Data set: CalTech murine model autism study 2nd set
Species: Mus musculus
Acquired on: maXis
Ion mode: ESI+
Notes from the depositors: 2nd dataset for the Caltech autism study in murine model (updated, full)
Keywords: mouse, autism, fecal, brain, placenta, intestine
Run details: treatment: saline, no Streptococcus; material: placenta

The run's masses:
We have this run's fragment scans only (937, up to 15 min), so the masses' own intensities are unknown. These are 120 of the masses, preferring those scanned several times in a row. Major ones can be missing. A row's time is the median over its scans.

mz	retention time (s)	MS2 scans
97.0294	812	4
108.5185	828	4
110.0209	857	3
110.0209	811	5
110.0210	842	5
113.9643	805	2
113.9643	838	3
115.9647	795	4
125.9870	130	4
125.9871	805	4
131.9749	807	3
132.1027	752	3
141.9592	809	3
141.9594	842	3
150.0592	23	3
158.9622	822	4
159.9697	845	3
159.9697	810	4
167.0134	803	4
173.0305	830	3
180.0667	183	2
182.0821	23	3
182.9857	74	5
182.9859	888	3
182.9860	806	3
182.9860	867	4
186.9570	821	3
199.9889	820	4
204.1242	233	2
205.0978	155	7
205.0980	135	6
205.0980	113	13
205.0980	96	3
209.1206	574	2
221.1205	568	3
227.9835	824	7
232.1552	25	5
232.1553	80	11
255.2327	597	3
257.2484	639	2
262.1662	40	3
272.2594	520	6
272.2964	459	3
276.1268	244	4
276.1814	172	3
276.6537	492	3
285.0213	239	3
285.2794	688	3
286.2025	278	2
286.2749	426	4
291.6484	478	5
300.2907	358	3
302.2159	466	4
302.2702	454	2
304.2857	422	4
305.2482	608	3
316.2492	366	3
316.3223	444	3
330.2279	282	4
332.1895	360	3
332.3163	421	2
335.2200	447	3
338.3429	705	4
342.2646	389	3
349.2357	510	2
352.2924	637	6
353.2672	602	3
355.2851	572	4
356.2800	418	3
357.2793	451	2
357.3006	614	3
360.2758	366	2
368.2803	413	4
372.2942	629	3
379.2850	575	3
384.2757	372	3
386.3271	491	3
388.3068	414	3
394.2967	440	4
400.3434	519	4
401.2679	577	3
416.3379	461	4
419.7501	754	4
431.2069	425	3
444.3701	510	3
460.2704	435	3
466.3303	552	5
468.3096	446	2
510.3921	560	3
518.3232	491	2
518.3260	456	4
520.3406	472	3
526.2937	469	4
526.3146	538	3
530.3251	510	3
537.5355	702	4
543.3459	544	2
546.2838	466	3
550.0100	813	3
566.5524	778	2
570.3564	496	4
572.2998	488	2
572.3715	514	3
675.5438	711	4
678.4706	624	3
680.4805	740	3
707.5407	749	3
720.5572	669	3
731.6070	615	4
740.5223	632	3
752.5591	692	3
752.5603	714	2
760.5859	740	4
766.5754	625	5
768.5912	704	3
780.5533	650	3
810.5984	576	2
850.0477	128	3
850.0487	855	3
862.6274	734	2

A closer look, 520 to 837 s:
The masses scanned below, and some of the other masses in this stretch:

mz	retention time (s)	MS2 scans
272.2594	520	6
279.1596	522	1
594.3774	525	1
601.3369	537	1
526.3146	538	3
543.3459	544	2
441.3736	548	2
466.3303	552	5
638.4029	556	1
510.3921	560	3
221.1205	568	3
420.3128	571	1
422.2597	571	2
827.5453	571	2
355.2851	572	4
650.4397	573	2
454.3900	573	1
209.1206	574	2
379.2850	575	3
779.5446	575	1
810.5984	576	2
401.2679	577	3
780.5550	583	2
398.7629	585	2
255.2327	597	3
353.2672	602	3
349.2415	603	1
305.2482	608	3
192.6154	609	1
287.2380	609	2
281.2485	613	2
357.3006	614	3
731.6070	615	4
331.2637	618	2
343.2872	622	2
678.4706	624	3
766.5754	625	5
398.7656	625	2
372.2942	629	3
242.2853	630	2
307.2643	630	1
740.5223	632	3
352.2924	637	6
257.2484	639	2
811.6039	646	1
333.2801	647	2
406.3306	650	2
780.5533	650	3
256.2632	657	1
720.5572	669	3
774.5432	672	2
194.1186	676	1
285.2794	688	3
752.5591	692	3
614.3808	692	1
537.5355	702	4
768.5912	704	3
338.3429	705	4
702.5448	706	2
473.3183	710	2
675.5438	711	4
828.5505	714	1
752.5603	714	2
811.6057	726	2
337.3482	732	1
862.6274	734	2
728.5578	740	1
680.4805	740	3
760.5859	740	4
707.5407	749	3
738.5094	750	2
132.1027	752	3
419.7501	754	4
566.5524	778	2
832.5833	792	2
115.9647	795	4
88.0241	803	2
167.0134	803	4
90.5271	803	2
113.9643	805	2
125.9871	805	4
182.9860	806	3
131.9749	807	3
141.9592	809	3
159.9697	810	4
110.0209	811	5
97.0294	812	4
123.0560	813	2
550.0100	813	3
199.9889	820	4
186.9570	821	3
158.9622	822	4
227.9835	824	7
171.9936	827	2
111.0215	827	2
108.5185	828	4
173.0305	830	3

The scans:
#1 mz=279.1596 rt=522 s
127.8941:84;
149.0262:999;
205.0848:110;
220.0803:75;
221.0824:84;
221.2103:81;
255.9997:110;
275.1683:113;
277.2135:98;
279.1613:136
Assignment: C16H23O4+; most likely C16H22O4 as [M+H]+. No structure assigned. Much of the strong signal is not assigned to this ion.

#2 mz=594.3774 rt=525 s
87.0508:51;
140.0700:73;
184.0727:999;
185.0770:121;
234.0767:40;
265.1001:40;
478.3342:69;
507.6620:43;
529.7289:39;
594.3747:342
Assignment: Best ion formula, uncertain: C29H57NO9P+.

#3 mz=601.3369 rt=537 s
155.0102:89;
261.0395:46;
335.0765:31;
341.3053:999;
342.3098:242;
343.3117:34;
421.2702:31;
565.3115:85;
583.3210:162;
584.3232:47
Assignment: Probably LPI 18:0, C27H53O12P, as [M+H]+. This scan alone may not settle the call.
Peaks:
155.0102 C3H8O5P+
341.3053 C21H41O3+

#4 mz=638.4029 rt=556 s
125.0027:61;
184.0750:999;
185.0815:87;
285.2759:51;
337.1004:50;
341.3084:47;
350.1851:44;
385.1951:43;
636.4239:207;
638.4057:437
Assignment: A weak lead: PC 23:1;O2, C31H60NO10P, [M+H]+.
Peaks:
184.0750 C5H15NO4P+
185.0815 C9H13O4+
638.4057 precursor

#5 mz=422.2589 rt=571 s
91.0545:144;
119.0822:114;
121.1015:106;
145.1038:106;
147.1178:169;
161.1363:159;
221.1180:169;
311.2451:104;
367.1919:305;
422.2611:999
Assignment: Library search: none. No formula scored well. Small ions: 147.1178 C11H15+, 121.1015 C9H13+, 119.0822 C4H11N2O2+, 91.0545 C7H7+.

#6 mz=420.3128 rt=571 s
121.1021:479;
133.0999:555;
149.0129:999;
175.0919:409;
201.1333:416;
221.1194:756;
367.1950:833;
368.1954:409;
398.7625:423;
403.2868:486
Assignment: Best ion formula, uncertain: C25H42NO4+.

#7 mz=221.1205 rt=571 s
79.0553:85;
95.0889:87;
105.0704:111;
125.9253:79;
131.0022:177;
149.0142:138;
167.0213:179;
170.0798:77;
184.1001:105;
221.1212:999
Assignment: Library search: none. No formula scored well.

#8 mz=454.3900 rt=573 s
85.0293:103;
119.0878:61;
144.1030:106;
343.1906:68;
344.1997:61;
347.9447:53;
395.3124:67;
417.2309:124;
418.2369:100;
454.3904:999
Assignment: Best ion formula, uncertain: C27H52NO4+.

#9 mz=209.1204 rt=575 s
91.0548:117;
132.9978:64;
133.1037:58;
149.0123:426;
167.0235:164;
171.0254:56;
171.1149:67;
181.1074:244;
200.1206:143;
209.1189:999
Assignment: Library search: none. No formula scored well.

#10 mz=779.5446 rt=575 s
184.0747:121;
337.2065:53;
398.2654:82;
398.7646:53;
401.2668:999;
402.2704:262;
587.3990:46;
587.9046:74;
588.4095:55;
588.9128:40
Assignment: A weak lead: MG 20:4, C23H38O4, [2M+Na]+. Another ion of the same compound would help confirm this.
Peaks:
401.2668 C23H38NaO4+
587.3990 C35H55O7+

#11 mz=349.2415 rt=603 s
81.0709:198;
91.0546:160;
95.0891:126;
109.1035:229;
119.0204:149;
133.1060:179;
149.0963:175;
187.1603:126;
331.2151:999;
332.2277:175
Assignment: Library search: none. No formula scored well. Small ions: 91.0546 C7H7+, 81.0709 C6H9+.

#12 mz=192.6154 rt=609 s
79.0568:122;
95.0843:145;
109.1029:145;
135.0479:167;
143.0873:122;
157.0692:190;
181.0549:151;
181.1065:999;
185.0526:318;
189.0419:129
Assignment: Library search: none. No formula scored well.

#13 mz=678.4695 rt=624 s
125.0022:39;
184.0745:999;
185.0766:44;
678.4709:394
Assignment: C35H69NO9P+; most likely C35H68NO9P as [M+H]+. No structure assigned. Likely class: Glycerophospholipids.
Peaks:
184.0745 C5H15NO4P+
678.4709 precursor

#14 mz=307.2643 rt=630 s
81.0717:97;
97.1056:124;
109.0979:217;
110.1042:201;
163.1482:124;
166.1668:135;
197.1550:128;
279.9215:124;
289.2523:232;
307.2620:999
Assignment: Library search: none. No formula scored well. Small ions: 163.1482 C12H19+.

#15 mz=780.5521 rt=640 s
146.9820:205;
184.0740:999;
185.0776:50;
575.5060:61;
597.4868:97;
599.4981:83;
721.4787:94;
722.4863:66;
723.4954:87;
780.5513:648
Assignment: Best ion formula, uncertain: C42H80NNaO8P+. Likely class: Glycerophospholipids.
Peaks:
146.9820 C2H5NaO4P+
721.4787 C39H71NaO8P+ (C3H9N lost)
723.4954 C39H73NaO8P+ (C3H7N lost)
780.5513 precursor

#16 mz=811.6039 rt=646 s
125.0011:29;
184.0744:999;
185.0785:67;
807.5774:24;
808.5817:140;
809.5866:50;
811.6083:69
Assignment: Probably PC 38:4, C46H84NO8P, as [M+H]+. What was isolated is the M+1 isotope of that ion.

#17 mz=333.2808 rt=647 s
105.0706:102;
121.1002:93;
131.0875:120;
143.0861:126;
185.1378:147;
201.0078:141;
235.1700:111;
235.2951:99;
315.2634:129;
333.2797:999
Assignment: Composition C22H37O2+; not identified further. This scan alone may not settle the call.

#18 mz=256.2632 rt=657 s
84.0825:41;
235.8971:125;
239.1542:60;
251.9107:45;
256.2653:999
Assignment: Best ion formula, uncertain: C16H34NO+. This scan alone may not settle the call.

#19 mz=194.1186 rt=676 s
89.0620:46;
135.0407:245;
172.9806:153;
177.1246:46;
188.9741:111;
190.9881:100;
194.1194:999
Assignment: Best ion formula, uncertain: C11H16NO2+. This scan alone may not settle the call.

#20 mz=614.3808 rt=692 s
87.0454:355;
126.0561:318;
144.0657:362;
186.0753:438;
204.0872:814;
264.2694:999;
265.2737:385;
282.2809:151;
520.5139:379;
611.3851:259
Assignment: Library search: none. No formula scored well. Small ions: 144.0657 C6H10NO3+, 126.0561 C6H8NO2+.

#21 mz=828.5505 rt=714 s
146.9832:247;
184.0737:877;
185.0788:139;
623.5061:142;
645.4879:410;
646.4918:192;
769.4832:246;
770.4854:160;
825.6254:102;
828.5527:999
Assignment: Best ion formula, uncertain: C46H80NNaO8P+.
Peaks:
146.9832 C2H5NaO4P+
769.4832 C43H71NaO8P+ (C3H9N lost)
828.5527 precursor

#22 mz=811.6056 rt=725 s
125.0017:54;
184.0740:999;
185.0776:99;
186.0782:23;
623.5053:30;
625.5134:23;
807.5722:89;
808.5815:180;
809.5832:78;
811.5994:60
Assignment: [M+H]+ of PC 38:4, C46H84NO8P. What was isolated is the M+1 isotope of that ion.

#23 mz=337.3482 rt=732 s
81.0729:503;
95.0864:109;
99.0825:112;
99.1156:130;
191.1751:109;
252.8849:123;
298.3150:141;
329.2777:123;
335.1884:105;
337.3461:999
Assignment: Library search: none. No formula scored well. Small ions: 95.0864 C7H11+.

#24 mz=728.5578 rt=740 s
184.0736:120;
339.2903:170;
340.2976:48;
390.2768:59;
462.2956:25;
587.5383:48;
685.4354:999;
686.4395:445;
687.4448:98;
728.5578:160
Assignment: Best ion formula, uncertain: C41H79NO7P+. Much of the strong signal is not assigned to this ion.

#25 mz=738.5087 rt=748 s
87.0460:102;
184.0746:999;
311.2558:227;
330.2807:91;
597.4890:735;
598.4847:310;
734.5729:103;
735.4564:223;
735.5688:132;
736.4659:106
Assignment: Composition C41H73NO8P+; not identified further.

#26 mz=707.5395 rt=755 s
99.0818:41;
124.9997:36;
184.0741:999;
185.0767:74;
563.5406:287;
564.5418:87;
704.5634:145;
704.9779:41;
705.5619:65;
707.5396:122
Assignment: A weak lead: PC 30:0, C38H76NO8P, [M+H]+. What was isolated is the M+1 isotope of that ion.

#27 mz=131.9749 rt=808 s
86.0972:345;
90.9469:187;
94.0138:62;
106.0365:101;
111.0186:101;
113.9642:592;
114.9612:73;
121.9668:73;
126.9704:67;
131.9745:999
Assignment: Likely inorganic or metal-containing ion.

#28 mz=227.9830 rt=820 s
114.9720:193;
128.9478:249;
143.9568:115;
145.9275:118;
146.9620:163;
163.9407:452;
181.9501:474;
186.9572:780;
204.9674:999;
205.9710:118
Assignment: Likely inorganic or metal-containing ion.

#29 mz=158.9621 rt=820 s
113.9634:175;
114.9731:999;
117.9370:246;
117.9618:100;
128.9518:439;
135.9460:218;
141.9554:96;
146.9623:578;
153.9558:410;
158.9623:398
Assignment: Likely salt cluster ion.

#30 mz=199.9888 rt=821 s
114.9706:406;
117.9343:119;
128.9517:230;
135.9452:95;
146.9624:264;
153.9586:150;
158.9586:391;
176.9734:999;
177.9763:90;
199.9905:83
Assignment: Likely inorganic or metal-containing ion.

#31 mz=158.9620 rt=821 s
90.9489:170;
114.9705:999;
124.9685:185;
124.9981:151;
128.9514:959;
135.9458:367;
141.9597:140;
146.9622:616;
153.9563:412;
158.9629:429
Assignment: Likely salt cluster ion.

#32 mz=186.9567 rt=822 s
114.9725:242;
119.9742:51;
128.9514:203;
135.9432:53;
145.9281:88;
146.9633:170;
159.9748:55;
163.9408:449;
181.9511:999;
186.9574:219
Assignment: Likely inorganic or metal-containing ion.

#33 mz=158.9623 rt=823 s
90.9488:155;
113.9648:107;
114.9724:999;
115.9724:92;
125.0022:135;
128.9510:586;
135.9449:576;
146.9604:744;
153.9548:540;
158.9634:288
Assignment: Likely salt cluster ion.

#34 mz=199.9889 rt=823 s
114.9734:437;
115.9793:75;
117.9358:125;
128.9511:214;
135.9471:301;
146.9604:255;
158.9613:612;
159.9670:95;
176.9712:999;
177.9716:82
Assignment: Likely inorganic or metal-containing ion.

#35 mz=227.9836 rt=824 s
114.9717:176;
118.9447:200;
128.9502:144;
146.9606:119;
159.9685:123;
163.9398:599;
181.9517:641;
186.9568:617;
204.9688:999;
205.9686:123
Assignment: Likely inorganic or metal-containing ion.

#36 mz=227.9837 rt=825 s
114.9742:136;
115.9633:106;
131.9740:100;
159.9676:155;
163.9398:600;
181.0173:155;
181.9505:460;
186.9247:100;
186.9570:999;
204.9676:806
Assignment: Likely inorganic or metal-containing ion.

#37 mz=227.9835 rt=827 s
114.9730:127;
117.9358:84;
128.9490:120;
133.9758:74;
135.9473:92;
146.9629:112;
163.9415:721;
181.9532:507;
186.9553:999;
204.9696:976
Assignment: Likely inorganic or metal-containing ion.

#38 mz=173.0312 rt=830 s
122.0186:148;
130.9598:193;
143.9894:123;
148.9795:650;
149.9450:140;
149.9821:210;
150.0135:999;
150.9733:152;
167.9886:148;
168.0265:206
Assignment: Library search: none. No formula scored well.

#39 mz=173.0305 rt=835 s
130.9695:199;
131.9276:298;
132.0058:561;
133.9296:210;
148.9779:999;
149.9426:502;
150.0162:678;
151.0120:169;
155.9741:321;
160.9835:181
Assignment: Likely inorganic or metal-containing ion.

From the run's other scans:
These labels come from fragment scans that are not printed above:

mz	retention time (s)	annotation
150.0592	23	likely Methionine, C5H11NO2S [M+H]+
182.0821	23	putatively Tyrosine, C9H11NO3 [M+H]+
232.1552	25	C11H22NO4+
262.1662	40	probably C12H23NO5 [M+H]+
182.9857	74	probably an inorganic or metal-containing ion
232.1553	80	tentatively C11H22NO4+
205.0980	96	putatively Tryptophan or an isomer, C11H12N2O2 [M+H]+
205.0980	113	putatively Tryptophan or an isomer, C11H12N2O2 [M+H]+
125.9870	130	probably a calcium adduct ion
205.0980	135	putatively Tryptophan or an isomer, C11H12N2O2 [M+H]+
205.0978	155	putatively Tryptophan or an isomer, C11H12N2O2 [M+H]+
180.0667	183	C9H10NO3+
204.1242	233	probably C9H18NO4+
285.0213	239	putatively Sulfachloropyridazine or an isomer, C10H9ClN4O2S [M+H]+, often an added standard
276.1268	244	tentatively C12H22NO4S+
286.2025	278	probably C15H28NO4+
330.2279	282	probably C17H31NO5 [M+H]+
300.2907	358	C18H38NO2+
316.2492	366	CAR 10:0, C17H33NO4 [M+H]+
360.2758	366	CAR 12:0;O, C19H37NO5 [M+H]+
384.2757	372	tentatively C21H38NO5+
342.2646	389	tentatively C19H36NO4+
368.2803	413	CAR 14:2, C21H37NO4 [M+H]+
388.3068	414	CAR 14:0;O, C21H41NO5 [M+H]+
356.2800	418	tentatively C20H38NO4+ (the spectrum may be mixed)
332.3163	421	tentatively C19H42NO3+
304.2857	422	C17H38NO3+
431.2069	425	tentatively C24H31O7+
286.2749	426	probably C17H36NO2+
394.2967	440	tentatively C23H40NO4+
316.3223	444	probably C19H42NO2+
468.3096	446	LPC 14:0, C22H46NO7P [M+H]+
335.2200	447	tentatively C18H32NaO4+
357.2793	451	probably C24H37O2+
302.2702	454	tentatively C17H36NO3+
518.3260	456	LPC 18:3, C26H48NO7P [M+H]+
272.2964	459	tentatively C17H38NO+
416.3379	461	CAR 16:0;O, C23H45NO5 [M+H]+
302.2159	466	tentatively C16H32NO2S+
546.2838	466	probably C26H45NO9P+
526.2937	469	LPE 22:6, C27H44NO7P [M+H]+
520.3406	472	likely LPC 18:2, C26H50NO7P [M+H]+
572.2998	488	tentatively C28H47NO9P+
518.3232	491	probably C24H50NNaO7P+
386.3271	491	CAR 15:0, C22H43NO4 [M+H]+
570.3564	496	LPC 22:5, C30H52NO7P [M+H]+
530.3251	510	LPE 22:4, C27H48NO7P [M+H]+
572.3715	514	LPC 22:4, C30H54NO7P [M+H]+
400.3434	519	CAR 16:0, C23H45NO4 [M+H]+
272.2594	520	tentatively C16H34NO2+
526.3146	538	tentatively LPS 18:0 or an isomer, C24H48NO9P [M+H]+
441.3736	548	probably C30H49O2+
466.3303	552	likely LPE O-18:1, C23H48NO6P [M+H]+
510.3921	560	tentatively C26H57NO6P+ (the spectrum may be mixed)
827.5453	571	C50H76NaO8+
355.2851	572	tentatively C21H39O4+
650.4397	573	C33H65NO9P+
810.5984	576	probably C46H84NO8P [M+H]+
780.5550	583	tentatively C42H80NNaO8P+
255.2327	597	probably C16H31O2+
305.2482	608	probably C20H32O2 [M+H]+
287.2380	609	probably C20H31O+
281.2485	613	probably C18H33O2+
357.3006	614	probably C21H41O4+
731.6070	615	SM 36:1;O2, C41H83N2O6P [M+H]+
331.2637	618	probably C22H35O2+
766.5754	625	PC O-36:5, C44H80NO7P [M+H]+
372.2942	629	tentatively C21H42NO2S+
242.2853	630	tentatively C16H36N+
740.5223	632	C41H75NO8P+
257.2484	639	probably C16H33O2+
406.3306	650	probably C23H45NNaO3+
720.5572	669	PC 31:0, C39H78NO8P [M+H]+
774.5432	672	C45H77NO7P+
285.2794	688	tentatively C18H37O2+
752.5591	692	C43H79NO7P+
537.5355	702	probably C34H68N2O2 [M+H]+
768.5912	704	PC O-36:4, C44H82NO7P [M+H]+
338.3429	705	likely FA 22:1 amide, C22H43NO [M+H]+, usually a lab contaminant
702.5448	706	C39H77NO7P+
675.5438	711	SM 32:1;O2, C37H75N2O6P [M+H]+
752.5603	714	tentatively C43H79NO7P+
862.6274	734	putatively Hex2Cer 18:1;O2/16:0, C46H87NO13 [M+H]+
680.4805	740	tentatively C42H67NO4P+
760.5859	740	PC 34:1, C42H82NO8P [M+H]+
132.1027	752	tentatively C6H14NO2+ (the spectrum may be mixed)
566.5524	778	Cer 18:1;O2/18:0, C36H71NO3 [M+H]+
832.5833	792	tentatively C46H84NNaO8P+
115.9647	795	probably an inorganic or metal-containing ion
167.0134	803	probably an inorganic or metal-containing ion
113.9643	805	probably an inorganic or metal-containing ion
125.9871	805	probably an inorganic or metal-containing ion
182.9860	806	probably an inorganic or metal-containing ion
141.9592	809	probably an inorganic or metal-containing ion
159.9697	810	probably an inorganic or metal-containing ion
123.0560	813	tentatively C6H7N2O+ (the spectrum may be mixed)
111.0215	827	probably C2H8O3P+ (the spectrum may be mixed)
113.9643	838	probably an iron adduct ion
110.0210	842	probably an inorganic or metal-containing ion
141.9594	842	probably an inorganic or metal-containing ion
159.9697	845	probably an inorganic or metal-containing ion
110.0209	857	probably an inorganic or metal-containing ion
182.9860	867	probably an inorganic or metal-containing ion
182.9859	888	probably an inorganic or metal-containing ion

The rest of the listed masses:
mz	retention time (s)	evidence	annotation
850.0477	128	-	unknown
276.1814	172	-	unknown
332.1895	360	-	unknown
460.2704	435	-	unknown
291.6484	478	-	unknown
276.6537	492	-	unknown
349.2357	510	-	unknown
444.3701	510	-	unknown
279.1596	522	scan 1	probably C16H22O4 [M+H]+ (the spectrum may be mixed)
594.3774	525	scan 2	tentatively C29H57NO9P+
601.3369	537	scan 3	likely LPI 18:0, C27H53O12P [M+H]+
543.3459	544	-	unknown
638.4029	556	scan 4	tentatively PC 23:1;O2, C31H60NO10P [M+H]+
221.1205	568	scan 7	unknown
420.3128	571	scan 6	tentatively C25H42NO4+
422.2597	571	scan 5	unknown
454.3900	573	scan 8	tentatively C27H52NO4+
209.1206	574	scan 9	unknown
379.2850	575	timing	probably [M+H]+ of the molecule that gives 779.5446 (tentatively MG 20:4)
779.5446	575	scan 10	tentatively MG 20:4, C23H38O4 [2M+Na]+
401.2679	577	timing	probably [M+Na]+ of the molecule that gives 779.5446 (tentatively MG 20:4)
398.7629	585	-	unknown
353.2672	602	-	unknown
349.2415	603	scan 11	unknown
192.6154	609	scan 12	unknown
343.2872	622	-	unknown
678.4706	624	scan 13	probably C35H68NO9P [M+H]+
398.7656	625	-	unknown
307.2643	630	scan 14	unknown
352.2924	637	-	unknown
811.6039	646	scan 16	perhaps an isotope peak of C46H85NO8P+
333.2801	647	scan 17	probably C22H37O2+
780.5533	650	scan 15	tentatively C42H80NNaO8P+
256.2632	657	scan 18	tentatively C16H34NO+
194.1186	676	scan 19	tentatively C11H16NO2+
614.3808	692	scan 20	unknown
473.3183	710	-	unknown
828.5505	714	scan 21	tentatively C46H80NNaO8P+
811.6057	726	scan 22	perhaps an isotope peak of C46H85NO8P+
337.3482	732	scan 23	unknown
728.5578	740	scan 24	tentatively C41H79NO7P+ (the spectrum may be mixed)
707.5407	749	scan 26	perhaps an isotope peak of C38H77NO8P+
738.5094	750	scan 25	probably C41H73NO8P+
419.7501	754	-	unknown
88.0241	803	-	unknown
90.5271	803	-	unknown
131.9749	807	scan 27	probably an inorganic or metal-containing ion
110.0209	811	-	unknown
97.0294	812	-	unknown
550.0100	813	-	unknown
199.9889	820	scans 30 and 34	probably an inorganic or metal-containing ion
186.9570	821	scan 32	probably an inorganic or metal-containing ion
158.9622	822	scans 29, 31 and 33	probably a salt cluster ion
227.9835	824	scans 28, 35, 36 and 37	probably an inorganic or metal-containing ion
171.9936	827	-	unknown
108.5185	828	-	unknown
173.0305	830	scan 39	probably an inorganic or metal-containing ion
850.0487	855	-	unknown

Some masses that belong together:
- At 575 s, 3 masses probably come from one molecule, tentatively MG 20:4 (C23H38O4): 779.5446 [2M+Na]+, 379.2850 [M+H]+ and 401.2679 [M+Na]+.